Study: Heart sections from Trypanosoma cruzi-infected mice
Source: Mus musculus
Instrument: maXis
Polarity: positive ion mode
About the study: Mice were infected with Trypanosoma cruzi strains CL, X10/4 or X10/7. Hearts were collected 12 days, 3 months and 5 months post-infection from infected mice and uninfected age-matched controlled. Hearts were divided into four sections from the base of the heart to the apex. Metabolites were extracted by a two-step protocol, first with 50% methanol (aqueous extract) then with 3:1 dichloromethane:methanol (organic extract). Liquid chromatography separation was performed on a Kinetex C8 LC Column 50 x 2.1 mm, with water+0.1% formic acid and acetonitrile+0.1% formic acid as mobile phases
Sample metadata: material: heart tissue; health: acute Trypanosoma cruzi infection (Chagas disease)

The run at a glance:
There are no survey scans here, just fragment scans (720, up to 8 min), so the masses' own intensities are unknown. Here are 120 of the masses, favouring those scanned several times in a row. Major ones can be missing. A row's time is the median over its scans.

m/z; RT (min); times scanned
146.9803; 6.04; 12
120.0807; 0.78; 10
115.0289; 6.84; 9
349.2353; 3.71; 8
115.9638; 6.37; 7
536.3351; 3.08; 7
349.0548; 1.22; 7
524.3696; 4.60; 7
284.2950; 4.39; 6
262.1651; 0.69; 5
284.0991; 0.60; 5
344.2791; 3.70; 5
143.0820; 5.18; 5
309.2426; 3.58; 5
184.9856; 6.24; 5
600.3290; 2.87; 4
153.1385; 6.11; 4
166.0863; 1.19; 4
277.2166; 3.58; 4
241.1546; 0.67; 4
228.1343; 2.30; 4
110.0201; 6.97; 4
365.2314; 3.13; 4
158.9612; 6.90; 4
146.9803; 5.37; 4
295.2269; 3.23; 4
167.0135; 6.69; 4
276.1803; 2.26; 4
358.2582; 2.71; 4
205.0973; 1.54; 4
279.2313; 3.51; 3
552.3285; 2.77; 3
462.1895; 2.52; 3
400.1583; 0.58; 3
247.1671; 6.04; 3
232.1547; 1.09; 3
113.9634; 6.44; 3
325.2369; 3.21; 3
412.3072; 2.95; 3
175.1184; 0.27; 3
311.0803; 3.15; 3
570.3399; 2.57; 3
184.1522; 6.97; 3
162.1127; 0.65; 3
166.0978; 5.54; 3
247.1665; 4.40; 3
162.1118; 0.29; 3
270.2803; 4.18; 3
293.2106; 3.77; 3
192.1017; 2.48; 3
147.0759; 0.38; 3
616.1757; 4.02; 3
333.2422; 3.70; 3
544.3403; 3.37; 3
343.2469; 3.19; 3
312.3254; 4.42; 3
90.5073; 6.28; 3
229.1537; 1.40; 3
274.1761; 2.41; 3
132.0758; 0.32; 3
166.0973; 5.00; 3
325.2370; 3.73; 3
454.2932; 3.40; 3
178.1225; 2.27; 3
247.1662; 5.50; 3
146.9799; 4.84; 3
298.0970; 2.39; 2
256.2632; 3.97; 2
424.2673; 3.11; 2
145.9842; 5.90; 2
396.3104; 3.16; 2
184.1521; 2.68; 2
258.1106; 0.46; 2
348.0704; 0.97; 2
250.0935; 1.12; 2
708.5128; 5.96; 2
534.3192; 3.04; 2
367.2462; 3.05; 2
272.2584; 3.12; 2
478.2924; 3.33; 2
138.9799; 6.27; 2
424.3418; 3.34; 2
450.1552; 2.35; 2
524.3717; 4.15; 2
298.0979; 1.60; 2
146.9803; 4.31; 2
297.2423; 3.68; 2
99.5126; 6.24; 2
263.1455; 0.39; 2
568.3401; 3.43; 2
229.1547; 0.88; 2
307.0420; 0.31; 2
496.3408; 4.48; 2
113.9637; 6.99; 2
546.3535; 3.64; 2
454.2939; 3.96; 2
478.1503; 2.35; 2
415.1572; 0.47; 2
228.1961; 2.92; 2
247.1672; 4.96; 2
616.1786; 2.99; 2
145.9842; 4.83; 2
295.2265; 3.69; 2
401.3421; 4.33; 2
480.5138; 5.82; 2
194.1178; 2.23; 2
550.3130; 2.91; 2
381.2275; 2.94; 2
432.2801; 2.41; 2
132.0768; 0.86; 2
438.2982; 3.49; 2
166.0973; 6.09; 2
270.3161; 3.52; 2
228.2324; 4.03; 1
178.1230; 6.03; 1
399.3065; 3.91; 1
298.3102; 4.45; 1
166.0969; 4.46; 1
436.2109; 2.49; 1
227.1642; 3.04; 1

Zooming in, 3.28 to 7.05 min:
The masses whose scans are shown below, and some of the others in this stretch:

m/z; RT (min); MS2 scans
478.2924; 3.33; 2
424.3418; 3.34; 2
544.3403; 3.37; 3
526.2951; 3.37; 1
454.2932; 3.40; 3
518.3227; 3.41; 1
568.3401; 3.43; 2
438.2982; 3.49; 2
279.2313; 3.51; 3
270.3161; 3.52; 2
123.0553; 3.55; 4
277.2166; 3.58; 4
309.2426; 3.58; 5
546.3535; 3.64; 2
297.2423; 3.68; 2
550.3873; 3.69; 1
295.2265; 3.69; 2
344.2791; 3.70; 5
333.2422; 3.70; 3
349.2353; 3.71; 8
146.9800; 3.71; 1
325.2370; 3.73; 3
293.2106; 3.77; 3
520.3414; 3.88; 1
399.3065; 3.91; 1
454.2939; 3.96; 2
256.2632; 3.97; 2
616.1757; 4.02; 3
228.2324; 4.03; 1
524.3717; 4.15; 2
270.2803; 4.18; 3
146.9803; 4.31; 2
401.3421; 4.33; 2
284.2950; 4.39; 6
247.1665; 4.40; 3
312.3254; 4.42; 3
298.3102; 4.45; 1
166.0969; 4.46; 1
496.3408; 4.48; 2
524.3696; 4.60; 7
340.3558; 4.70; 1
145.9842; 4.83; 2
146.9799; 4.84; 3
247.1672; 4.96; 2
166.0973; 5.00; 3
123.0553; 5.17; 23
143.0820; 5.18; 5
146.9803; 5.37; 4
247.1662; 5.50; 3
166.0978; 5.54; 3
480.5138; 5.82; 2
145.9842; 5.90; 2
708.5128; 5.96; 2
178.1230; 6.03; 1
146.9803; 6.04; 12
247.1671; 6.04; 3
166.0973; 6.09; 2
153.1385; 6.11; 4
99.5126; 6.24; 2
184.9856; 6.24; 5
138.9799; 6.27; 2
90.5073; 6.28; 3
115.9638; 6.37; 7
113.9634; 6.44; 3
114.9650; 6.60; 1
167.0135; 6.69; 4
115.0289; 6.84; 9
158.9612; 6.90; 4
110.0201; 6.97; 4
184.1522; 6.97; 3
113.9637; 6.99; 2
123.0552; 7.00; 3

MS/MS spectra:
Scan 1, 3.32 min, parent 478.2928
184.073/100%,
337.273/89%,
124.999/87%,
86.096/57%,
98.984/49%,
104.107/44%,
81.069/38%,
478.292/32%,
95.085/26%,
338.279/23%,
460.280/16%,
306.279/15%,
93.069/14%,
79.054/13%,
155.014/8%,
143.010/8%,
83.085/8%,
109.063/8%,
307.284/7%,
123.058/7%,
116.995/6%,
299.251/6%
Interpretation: Composition C23H45NO7P+; not identified further. Estimated probability 1.00. Likely class: Glycerophospholipids.
Assigned peaks: 79.054: C6H7+; 81.069: C6H9+; 83.085: C6H11+; 86.096: C5H12N+; 93.069: C7H9+; 95.085: C7H11+; 98.984: H4O4P+; 104.107: C5H14NO+; 109.063: C7H9O+; 124.999: C2H6O4P+; 143.010: C2H8O5P+; 184.073: C5H15NO4P+; 306.279: C20H36NO+; 337.273: C21H37O3+; 460.280: C23H43NO6P+ (H2O lost)

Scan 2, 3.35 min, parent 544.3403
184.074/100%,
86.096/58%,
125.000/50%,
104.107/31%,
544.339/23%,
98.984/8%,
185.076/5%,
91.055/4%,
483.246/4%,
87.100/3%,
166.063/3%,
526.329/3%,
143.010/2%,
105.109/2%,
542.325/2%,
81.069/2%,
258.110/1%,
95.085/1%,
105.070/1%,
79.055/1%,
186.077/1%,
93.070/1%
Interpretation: [M+H]+ of LPC 20:4, C28H50NO7P (rule-based lipid annotation).
Assigned peaks: 86.096: C5H12N+; 98.984: H4O4P+; 104.107: C5H14NO+; 125.000: C2H6O4P+; 184.074: C5H15NO4P+; 544.339: precursor

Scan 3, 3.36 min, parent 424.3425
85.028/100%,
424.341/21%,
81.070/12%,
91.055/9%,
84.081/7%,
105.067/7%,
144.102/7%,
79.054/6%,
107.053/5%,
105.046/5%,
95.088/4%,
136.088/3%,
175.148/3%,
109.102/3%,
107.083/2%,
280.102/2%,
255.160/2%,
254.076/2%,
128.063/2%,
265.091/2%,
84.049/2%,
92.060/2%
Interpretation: Level 3: C25H45NO4 | [M+H]+ | CAR 18:2 or isomer. Double-bond position and branching are not determined. Class: acylcarnitine.
Assigned peaks: 79.054: C6H7+; 81.070: C6H9+; 85.028: C4H5O2+; 91.055: C7H7+; 109.102: C8H13+; 144.102: C7H14NO2+; 424.341: precursor

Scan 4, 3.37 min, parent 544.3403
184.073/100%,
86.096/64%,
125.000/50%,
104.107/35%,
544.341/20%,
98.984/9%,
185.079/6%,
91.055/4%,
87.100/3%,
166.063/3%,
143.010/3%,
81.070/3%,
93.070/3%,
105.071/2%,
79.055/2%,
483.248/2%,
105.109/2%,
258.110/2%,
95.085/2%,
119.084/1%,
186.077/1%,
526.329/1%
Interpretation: Fragments are those of a lysophosphatidylcholine. Mass fits LPC 20:4, C28H50NO7P, as [M+H]+.
Assigned peaks: 86.096: C5H12N+; 98.984: H4O4P+; 104.107: C5H14NO+; 125.000: C2H6O4P+; 184.073: C5H15NO4P+; 544.341: precursor

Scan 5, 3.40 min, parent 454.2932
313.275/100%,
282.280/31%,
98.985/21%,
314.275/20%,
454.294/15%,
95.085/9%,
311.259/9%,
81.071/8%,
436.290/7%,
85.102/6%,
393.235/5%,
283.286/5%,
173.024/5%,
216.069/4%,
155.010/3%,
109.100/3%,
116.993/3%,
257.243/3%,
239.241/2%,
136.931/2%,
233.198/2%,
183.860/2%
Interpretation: Fragments are those of a lysophosphatidylethanolamine. Mass fits LPE 16:0, C21H44NO7P, as [M+H]+.
Assigned peaks: 85.102: C6H13+; 95.085: C7H11+; 98.985: H4O4P+; 282.280: C18H36NO+; 311.259: C19H35O3+; 313.275: C19H37O3+; 454.294: precursor

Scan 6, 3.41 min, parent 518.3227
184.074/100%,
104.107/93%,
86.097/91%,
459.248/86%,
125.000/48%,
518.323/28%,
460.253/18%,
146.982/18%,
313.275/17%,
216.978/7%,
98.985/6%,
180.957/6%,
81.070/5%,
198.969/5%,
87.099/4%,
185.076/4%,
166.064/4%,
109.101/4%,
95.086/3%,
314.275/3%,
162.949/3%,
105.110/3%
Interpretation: Composition C24H50NNaO7P+; not identified further. Estimated probability 1.00. Likely class: Glycerophospholipids.
Assigned peaks: 81.070: C6H9+; 86.097: C5H12N+; 104.107: C5H14NO+; 146.982: C2H5NaO4P+; 313.275: C19H37O3+; 459.248: C21H41NaO7P+ (C3H9N lost); 518.323: precursor

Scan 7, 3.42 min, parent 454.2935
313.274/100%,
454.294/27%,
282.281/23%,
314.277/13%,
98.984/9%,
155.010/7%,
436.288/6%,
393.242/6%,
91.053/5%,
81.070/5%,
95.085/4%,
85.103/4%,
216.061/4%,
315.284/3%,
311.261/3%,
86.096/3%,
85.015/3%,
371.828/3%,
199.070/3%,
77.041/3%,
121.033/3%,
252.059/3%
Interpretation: LPE 16:0, C21H44NO7P, [M+H]+; lysophosphatidylethanolamine by its class-specific fragments. Branching and the place of the chain on the backbone are not determined.
Assigned peaks: 81.070: C6H9+; 91.053: C7H7+; 95.085: C7H11+; 98.984: H4O4P+; 155.010: C3H8O5P+; 282.281: C18H36NO+; 313.274: C19H37O3+; 393.242: C19H38O6P+ (C2H7NO lost); 454.294: precursor

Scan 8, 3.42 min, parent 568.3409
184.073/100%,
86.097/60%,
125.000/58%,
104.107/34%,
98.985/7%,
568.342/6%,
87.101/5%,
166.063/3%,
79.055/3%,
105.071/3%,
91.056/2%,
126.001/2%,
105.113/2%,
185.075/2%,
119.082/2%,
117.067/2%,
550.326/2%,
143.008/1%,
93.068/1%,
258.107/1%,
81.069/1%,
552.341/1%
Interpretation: Fragments are those of a lysophosphatidylcholine. Mass fits LPC 22:6, C30H50NO7P, as [M+H]+.
Assigned peaks: 86.097: C5H12N+; 98.985: H4O4P+; 104.107: C5H14NO+; 125.000: C2H6O4P+; 184.073: C5H15NO4P+; 568.342: precursor

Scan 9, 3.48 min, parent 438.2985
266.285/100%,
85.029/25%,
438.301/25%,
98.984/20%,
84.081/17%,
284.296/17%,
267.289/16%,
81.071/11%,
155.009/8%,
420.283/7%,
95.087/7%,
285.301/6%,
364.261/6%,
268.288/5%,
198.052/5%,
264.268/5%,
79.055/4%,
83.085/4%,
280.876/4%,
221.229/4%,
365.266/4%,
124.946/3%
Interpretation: Tentative: LPE O-16:1 (C21H44NO6P, [M+H]+). The chain is known only by its carbons and double bonds. (ether lysophosphatidylethanolamine).
Assigned peaks: 79.055: C6H7+; 83.085: C6H11+; 84.081: C5H10N+; 95.087: C7H11+; 98.984: H4O4P+; 155.009: C3H8O5P+; 198.052: C5H13NO5P+; 266.285: C18H36N+; 284.296: C18H38NO+; 364.261: C18H39NO4P+ (C3H6O2 lost); 438.301: precursor

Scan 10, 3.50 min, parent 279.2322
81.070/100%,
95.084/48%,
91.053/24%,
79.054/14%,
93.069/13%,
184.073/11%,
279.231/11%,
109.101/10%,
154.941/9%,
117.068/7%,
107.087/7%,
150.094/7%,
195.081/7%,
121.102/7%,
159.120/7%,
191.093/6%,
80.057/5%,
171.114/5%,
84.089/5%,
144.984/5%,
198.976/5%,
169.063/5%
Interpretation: Composition C18H31O2+; not identified further. Estimated probability 1.00.
Assigned peaks: 79.054: C6H7+; 81.070: C6H9+; 91.053: C7H7+; 93.069: C7H9+; 95.084: C7H11+; 107.087: C8H11+; 109.101: C8H13+; 121.102: C9H13+; 279.231: precursor

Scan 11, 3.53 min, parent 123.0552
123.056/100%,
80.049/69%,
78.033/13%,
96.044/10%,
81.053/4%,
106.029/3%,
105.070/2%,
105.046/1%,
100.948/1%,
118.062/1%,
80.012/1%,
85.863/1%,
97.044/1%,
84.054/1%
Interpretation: [M+H]+ of C6H6N2O: Nicotinamide, NC(=O)c1cccnc1. Estimated probability 0.90. Likely class: Pyridines and derivatives.
Chance of each structure for C6H6N2O [M+H]+: 90% Nicotinamide, NC(=O)c1cccnc1; 10% not listed
Assigned peaks: 78.033: C5H4N+ (CH3NO lost); 80.049: C5H6N+ (HNCO lost); 96.044: C5H6NO+ (HCN lost); 123.056: precursor

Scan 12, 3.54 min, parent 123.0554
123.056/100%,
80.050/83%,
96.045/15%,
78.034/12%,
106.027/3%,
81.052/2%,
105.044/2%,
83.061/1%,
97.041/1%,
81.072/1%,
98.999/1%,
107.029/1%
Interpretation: [M+H]+ of C6H6N2O: Nicotinamide, NC(=O)c1cccnc1. Estimated probability 0.90. Likely class: Pyridines and derivatives.
Chance of each structure for C6H6N2O [M+H]+: 90% Nicotinamide, NC(=O)c1cccnc1; 10% not listed
Assigned peaks: 78.034: C5H4N+ (CH3NO lost); 80.050: C5H6N+ (HNCO lost); 96.045: C5H6NO+ (HCN lost); 123.056: precursor

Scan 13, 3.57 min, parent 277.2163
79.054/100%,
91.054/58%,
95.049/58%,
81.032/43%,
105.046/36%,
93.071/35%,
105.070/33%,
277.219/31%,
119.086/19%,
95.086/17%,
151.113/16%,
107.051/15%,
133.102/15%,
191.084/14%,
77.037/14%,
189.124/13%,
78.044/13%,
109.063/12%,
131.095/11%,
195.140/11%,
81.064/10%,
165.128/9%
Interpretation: Composition C18H29O2+; not identified further. Estimated probability 1.00.
Assigned peaks: 79.054: C6H7+; 81.032: C5H5O+; 91.054: C7H7+; 93.071: C7H9+; 95.049: C6H7O+; 95.086: C7H11+; 105.070: C8H9+; 119.086: C9H11+; 133.102: C10H13+; 165.128: C11H17O+; 277.219: precursor

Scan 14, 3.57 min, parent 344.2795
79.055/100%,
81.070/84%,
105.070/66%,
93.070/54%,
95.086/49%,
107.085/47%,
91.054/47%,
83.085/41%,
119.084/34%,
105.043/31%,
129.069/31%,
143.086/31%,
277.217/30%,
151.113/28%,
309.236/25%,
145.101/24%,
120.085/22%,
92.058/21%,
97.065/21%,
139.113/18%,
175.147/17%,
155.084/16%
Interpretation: Composition C19H38NO4+; not identified further. Estimated probability 0.92.
Assigned peaks: 79.055: C6H7+; 81.070: C6H9+; 83.085: C6H11+; 91.054: C7H7+; 93.070: C7H9+; 95.086: C7H11+; 97.065: C6H9O+; 105.070: C8H9+; 107.085: C8H11+; 129.069: C10H9+; 143.086: C11H11+; 145.101: C11H13+; 151.113: C10H15O+; 175.147: C13H19+; 277.217: C18H29O2+

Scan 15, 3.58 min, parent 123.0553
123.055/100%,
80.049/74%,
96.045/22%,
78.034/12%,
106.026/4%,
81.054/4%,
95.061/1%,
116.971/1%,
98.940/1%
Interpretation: [M+H]+ of C6H6N2O: Nicotinamide, NC(=O)c1cccnc1. Estimated probability 0.90. Likely class: Pyridines and derivatives.
Chance of each structure for C6H6N2O [M+H]+: 90% Nicotinamide, NC(=O)c1cccnc1; 10% not listed
Assigned peaks: 78.034: C5H4N+ (CH3NO lost); 80.049: C5H6N+ (HNCO lost); 96.045: C5H6NO+ (HCN lost); 123.055: precursor

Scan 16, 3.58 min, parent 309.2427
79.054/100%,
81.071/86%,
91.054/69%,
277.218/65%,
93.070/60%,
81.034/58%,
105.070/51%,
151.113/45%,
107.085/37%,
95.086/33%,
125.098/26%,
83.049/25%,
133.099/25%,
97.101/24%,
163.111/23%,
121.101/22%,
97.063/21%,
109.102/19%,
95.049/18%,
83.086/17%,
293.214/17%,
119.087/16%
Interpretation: Composition C19H33O3+; not identified further. Estimated probability 1.00. Likely class: Fatty Acyls.
Assigned peaks: 79.054: C6H7+; 81.034: C5H5O+; 81.071: C6H9+; 83.049: C5H7O+; 83.086: C6H11+; 91.054: C7H7+; 93.070: C7H9+; 95.049: C6H7O+; 95.086: C7H11+; 97.101: C7H13+; 105.070: C8H9+; 107.085: C8H11+; 109.102: C8H13+; 119.087: C9H11+; 121.101: C9H13+; 151.113: C10H15O+; 163.111: C11H15O+; 277.218: C18H29O2+ (CH4O lost)

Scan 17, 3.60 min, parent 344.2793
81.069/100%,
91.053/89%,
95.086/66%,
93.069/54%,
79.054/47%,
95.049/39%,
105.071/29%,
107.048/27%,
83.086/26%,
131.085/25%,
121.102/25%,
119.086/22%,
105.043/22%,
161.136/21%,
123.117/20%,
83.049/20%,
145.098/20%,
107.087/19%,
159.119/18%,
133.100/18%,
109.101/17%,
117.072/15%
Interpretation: Composition C19H38NO4+; not identified further. Estimated probability 0.92.
Assigned peaks: 79.054: C6H7+; 81.069: C6H9+; 83.049: C5H7O+; 83.086: C6H11+; 91.053: C7H7+; 93.069: C7H9+; 95.049: C6H7O+; 95.086: C7H11+; 105.071: C8H9+; 107.048: C7H7O+; 107.087: C8H11+; 109.101: C8H13+; 119.086: C9H11+; 121.102: C9H13+; 123.117: C9H15+; 131.085: C10H11+

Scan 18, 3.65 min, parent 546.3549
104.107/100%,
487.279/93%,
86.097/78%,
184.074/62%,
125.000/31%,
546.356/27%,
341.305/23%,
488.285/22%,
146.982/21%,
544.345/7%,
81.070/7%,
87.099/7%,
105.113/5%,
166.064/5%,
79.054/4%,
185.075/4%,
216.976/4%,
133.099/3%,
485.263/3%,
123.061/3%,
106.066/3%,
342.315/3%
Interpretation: [M+Na]+ of C26H54NO7P. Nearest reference: LPC 18:0; the fit is partial. Compound class: lysophosphatidylcholine.
Assigned peaks: 86.097: C5H12N+; 104.107: C5H14NO+; 146.982: C2H5NaO4P+; 341.305: C21H41O3+; 487.279: C23H45NaO7P+ (C3H9N lost); 546.356: precursor

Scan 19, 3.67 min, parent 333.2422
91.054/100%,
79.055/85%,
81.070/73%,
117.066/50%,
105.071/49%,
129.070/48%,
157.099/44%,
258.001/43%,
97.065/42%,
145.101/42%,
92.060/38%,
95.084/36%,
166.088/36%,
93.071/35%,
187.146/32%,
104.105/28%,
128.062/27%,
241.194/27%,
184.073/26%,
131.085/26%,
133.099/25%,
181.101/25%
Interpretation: Composition C21H33O3+; not identified further. Estimated probability 0.99.
Assigned peaks: 79.055: C6H7+; 81.070: C6H9+; 91.054: C7H7+; 93.071: C7H9+; 97.065: C6H9O+; 105.071: C8H9+; 129.070: C10H9+; 131.085: C10H11+; 145.101: C11H13+; 181.101: C14H13+; 241.194: C18H25+ (C3H8O3 lost)

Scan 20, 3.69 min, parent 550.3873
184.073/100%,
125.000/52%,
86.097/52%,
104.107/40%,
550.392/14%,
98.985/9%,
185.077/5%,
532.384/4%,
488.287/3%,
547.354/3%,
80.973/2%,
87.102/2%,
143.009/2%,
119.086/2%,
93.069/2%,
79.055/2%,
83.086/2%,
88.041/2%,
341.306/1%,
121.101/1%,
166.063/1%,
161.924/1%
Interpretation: LPC 20:1, C28H56NO7P, [M+H]+; lysophosphatidylcholine by its class-specific fragments. Double-bond position and branching are not determined.
Assigned peaks: 86.097: C5H12N+; 98.985: H4O4P+; 104.107: C5H14NO+; 125.000: C2H6O4P+; 184.073: C5H15NO4P+; 550.392: precursor

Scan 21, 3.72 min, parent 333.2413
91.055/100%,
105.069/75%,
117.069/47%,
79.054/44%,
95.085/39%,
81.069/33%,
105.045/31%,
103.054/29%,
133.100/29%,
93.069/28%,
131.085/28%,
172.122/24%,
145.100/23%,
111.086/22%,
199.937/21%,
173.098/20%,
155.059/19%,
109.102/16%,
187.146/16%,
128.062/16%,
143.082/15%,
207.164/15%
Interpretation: Composition C21H33O3+; not identified further. Estimated probability 0.98.
Assigned peaks: 79.054: C6H7+; 81.069: C6H9+; 91.055: C7H7+; 93.069: C7H9+; 95.085: C7H11+; 103.054: C8H7+; 105.069: C8H9+; 109.102: C8H13+; 117.069: C9H9+; 131.085: C10H11+; 133.100: C10H13+; 145.100: C11H13+

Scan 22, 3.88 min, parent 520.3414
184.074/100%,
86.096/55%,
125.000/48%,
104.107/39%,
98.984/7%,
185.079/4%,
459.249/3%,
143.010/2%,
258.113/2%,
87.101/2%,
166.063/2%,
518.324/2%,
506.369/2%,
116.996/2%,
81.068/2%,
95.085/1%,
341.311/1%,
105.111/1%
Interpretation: lysophosphatidylcholine; LPC 18:2; C26H50NO7P; [M+H]+. Double-bond position and branching are not determined.
Assigned peaks: 86.096: C5H12N+; 98.984: H4O4P+; 104.107: C5H14NO+; 125.000: C2H6O4P+; 184.074: C5H15NO4P+

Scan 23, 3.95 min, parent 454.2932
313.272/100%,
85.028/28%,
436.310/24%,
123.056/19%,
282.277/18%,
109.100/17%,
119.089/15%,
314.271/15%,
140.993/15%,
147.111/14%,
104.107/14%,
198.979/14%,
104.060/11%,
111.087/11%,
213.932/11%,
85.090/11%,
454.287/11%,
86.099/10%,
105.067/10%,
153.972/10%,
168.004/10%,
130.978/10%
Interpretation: lysophosphatidylethanolamine; LPE 16:0; C21H44NO7P; [M+H]+.
Assigned peaks: 85.028: C4H5O2+; 282.277: C18H36NO+; 313.272: C19H37O3+; 314.271: C18H36NO3+; 454.287: precursor

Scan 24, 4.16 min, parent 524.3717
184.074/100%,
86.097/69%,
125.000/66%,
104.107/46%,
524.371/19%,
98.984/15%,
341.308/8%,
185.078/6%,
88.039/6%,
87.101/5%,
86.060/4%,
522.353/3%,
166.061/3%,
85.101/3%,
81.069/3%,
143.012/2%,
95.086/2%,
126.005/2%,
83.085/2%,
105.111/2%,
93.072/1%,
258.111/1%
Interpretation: Fragments are those of a lysophosphatidylcholine. Mass fits LPC 18:0, C26H54NO7P, as [M+H]+. The spectrum gives chain length, not branching or attachment site.
Assigned peaks: 86.097: C5H12N+; 88.039: C3H6NO2+; 98.984: H4O4P+; 104.107: C5H14NO+; 125.000: C2H6O4P+; 184.074: C5H15NO4P+; 524.371: precursor

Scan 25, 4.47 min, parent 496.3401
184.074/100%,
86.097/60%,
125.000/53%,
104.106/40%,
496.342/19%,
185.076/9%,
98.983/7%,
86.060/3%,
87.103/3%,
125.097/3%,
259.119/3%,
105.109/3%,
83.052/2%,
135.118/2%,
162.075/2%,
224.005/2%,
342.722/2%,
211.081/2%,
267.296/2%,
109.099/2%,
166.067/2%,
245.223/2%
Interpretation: lysophosphatidylcholine; LPC 16:0; C24H50NO7P; [M+H]+. Branching and the place of the chain on the backbone are not determined.
Assigned peaks: 86.097: C5H12N+; 104.106: C5H14NO+; 125.000: C2H6O4P+; 496.342: precursor

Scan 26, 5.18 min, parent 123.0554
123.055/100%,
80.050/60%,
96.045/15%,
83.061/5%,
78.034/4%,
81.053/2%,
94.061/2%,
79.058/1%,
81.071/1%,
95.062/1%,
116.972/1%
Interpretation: [M+H]+ of Nicotinamide (C6H6N2O); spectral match. NC(=O)c1cccnc1 Alternative with the same formula: Isonicotinamide (NC(=O)c1ccncc1). Class: Organoheterocyclic compounds / Pyridines and derivatives.
Assigned peaks: 78.034: C5H4N+ (CH3NO lost); 80.050: C5H6N+ (HNCO lost); 96.045: C5H6NO+ (HCN lost); 123.055: precursor

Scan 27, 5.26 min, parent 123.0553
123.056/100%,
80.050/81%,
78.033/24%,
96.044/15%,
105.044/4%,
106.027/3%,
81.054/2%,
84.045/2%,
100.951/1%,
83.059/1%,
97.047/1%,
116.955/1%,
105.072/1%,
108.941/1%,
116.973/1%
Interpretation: [M+H]+ of C6H6N2O: Nicotinamide, NC(=O)c1cccnc1. Estimated probability 0.90. Likely class: Pyridines and derivatives.
Chance of each structure for C6H6N2O [M+H]+: 90% Nicotinamide, NC(=O)c1cccnc1; 10% not listed
Assigned peaks: 78.033: C5H4N+ (CH3NO lost); 80.050: C5H6N+ (HNCO lost); 96.044: C5H6NO+ (HCN lost); 105.044: C6H5N2+ (H2O lost); 123.056: precursor

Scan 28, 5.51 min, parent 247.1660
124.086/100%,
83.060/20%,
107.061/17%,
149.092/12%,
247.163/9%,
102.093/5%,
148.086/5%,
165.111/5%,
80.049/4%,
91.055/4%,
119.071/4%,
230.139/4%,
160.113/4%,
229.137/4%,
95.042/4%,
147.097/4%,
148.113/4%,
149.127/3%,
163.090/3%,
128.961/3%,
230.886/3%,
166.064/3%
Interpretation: Composition C12H19N6+; not identified further. Estimated probability 0.99.
Assigned peaks: 80.049: C5H6N+; 83.060: C4H7N2+; 91.055: C7H7+; 107.061: C6H7N2+; 124.086: C6H10N3+; 148.086: C8H10N3+ (C4H9N3 lost); 230.139: C12H16N5+ (NH3 lost)

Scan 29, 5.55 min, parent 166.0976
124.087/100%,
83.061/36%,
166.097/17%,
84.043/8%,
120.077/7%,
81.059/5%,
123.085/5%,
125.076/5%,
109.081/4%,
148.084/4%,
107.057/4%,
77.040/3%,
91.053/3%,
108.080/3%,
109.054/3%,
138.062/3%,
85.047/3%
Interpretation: Likely formula C8H11N3O ([M+H]+, ion C8H12N3O+). Estimated probability 0.97.
Chance of each structure for C8H11N3O [M+H]+: 21% 1-(4,6-dimethyl-1,3,5-triazin-2-yl)propan-2-one, CC(=O)Cc1nc(C)nc(C)n1; 11% CC(=O)Nc1cnc(C)nc1C (in silico); 68% not listed
Assigned peaks: 83.061: C4H7N2+ (C4H5NO lost); 124.087: C6H10N3+ (C2H2O lost); 166.097: precursor

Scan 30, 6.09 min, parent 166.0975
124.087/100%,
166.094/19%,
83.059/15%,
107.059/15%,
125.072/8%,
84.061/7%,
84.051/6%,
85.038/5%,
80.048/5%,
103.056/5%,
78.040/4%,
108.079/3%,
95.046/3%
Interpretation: Likely formula C8H11N3O ([M+H]+, ion C8H12N3O+). Estimated probability 0.95.
Assigned peaks: 80.048: C5H6N+ (C3H6N2O lost); 83.059: C4H7N2+ (C4H5NO lost); 107.059: C6H7N2+ (C2H5NO lost); 124.087: C6H10N3+ (C2H2O lost); 125.072: C6H9N2O+ (C2H3N lost)

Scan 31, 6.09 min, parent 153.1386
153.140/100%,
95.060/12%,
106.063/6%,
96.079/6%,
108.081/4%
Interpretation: Composition C9H17N2+; not identified further. Estimated probability 1.00.
Assigned peaks: 95.060: C5H7N2+ (C4H10 lost); 108.081: C7H10N+ (C2H7N lost); 153.140: precursor

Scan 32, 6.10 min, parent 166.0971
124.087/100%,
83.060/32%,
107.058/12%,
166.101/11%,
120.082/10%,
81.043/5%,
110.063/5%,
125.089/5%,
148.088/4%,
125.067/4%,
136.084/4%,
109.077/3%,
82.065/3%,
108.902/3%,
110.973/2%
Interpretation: Likely formula C8H11N3O ([M+H]+, ion C8H12N3O+). Estimated probability 0.94. Likely class: Organonitrogen compounds.
Chance of each structure for C8H11N3O [M+H]+: 5% N-(4,6-dimethylpyrimidin-2-yl)acetamide, CC(=O)Nc1nc(C)cc(C)n1; 5% N-(2,5-dimethylpyrimidin-4-yl)acetamide, CC(=O)Nc1nc(C)ncc1C (in silico); 90% not listed
Assigned peaks: 83.060: C4H7N2+ (C4H5NO lost); 124.087: C6H10N3+ (C2H2O lost); 148.088: C8H10N3+ (H2O lost)

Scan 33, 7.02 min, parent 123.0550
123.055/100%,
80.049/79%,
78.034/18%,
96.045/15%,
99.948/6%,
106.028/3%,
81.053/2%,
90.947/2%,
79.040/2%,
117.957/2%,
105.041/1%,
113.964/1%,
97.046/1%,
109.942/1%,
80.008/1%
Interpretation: [M+H]+ of C6H6N2O: Nicotinamide, NC(=O)c1cccnc1. Estimated probability 0.90. Likely class: Pyridines and derivatives.
Chance of each structure for C6H6N2O [M+H]+: 90% Nicotinamide, NC(=O)c1cccnc1; 10% not listed
Assigned peaks: 78.034: C5H4N+ (CH3NO lost); 80.049: C5H6N+ (HNCO lost); 96.045: C5H6NO+ (HCN lost); 106.028: C6H4NO+ (NH3 lost); 123.055: precursor

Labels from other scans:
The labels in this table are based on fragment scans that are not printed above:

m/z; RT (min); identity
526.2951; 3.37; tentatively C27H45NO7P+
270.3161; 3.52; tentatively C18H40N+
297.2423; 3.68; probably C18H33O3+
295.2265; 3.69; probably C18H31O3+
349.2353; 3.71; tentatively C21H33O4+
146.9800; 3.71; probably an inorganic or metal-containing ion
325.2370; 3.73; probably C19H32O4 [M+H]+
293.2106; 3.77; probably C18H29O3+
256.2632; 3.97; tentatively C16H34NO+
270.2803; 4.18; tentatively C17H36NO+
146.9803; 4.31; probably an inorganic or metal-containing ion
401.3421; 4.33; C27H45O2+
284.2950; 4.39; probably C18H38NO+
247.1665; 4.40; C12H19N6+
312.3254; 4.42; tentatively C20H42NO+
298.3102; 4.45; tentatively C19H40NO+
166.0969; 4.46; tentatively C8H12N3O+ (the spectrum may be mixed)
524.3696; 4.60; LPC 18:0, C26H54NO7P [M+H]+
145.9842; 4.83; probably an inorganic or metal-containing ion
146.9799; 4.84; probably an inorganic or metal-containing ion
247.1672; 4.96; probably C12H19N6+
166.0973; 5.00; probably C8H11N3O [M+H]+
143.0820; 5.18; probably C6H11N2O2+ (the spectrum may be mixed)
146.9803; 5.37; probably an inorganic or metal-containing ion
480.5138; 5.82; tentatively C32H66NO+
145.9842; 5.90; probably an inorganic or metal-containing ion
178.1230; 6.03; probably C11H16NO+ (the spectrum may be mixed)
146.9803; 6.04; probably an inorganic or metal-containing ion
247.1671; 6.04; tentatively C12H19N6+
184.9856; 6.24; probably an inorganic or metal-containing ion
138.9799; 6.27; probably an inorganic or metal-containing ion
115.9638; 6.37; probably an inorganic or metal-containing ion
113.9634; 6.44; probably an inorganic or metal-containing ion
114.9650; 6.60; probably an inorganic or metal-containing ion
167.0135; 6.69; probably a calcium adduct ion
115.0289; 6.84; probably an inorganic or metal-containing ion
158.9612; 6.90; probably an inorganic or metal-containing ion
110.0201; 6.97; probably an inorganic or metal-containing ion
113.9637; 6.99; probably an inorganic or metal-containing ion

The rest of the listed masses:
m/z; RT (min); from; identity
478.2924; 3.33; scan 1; C23H45NO7P+
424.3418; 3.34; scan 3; tentatively CAR 18:2 or an isomer, C25H45NO4 [M+H]+
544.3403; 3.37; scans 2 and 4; LPC 20:4, C28H50NO7P [M+H]+
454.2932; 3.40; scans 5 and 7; LPE 16:0, C21H44NO7P [M+H]+
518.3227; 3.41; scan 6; C24H50NNaO7P+
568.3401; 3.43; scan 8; LPC 22:6, C30H50NO7P [M+H]+
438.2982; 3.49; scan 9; tentatively LPE O-16:1 or an isomer, C21H44NO6P [M+H]+
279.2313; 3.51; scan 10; C18H31O2+
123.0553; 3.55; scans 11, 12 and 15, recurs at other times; Nicotinamide, C6H6N2O [M+H]+ (perhaps background, or a peak's tail)
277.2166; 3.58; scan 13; C18H29O2+
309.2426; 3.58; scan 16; C19H33O3+
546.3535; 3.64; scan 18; tentatively LPC 18:0 or an isomer, C26H54NO7P [M+Na]+
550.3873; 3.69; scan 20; LPC 20:1, C28H56NO7P [M+H]+
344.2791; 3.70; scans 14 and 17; C19H38NO4+
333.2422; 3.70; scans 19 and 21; C21H33O3+
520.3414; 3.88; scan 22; LPC 18:2, C26H50NO7P [M+H]+
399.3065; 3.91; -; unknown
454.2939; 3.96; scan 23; LPE 16:0, C21H44NO7P [M+H]+
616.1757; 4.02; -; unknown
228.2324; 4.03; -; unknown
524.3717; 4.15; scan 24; LPC 18:0, C26H54NO7P [M+H]+
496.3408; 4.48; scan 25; LPC 16:0, C24H50NO7P [M+H]+
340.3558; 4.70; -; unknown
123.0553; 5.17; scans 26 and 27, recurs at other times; putatively Nicotinamide or an isomer, C6H6N2O [M+H]+ (perhaps background, or a peak's tail)
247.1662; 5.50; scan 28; C12H19N6+
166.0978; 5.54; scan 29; probably C8H11N3O [M+H]+
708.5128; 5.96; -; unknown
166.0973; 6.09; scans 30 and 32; probably C8H11N3O [M+H]+
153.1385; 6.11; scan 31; C9H17N2+
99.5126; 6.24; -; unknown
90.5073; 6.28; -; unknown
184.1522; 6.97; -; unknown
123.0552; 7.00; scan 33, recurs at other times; Nicotinamide, C6H6N2O [M+H]+ (perhaps background, or a peak's tail)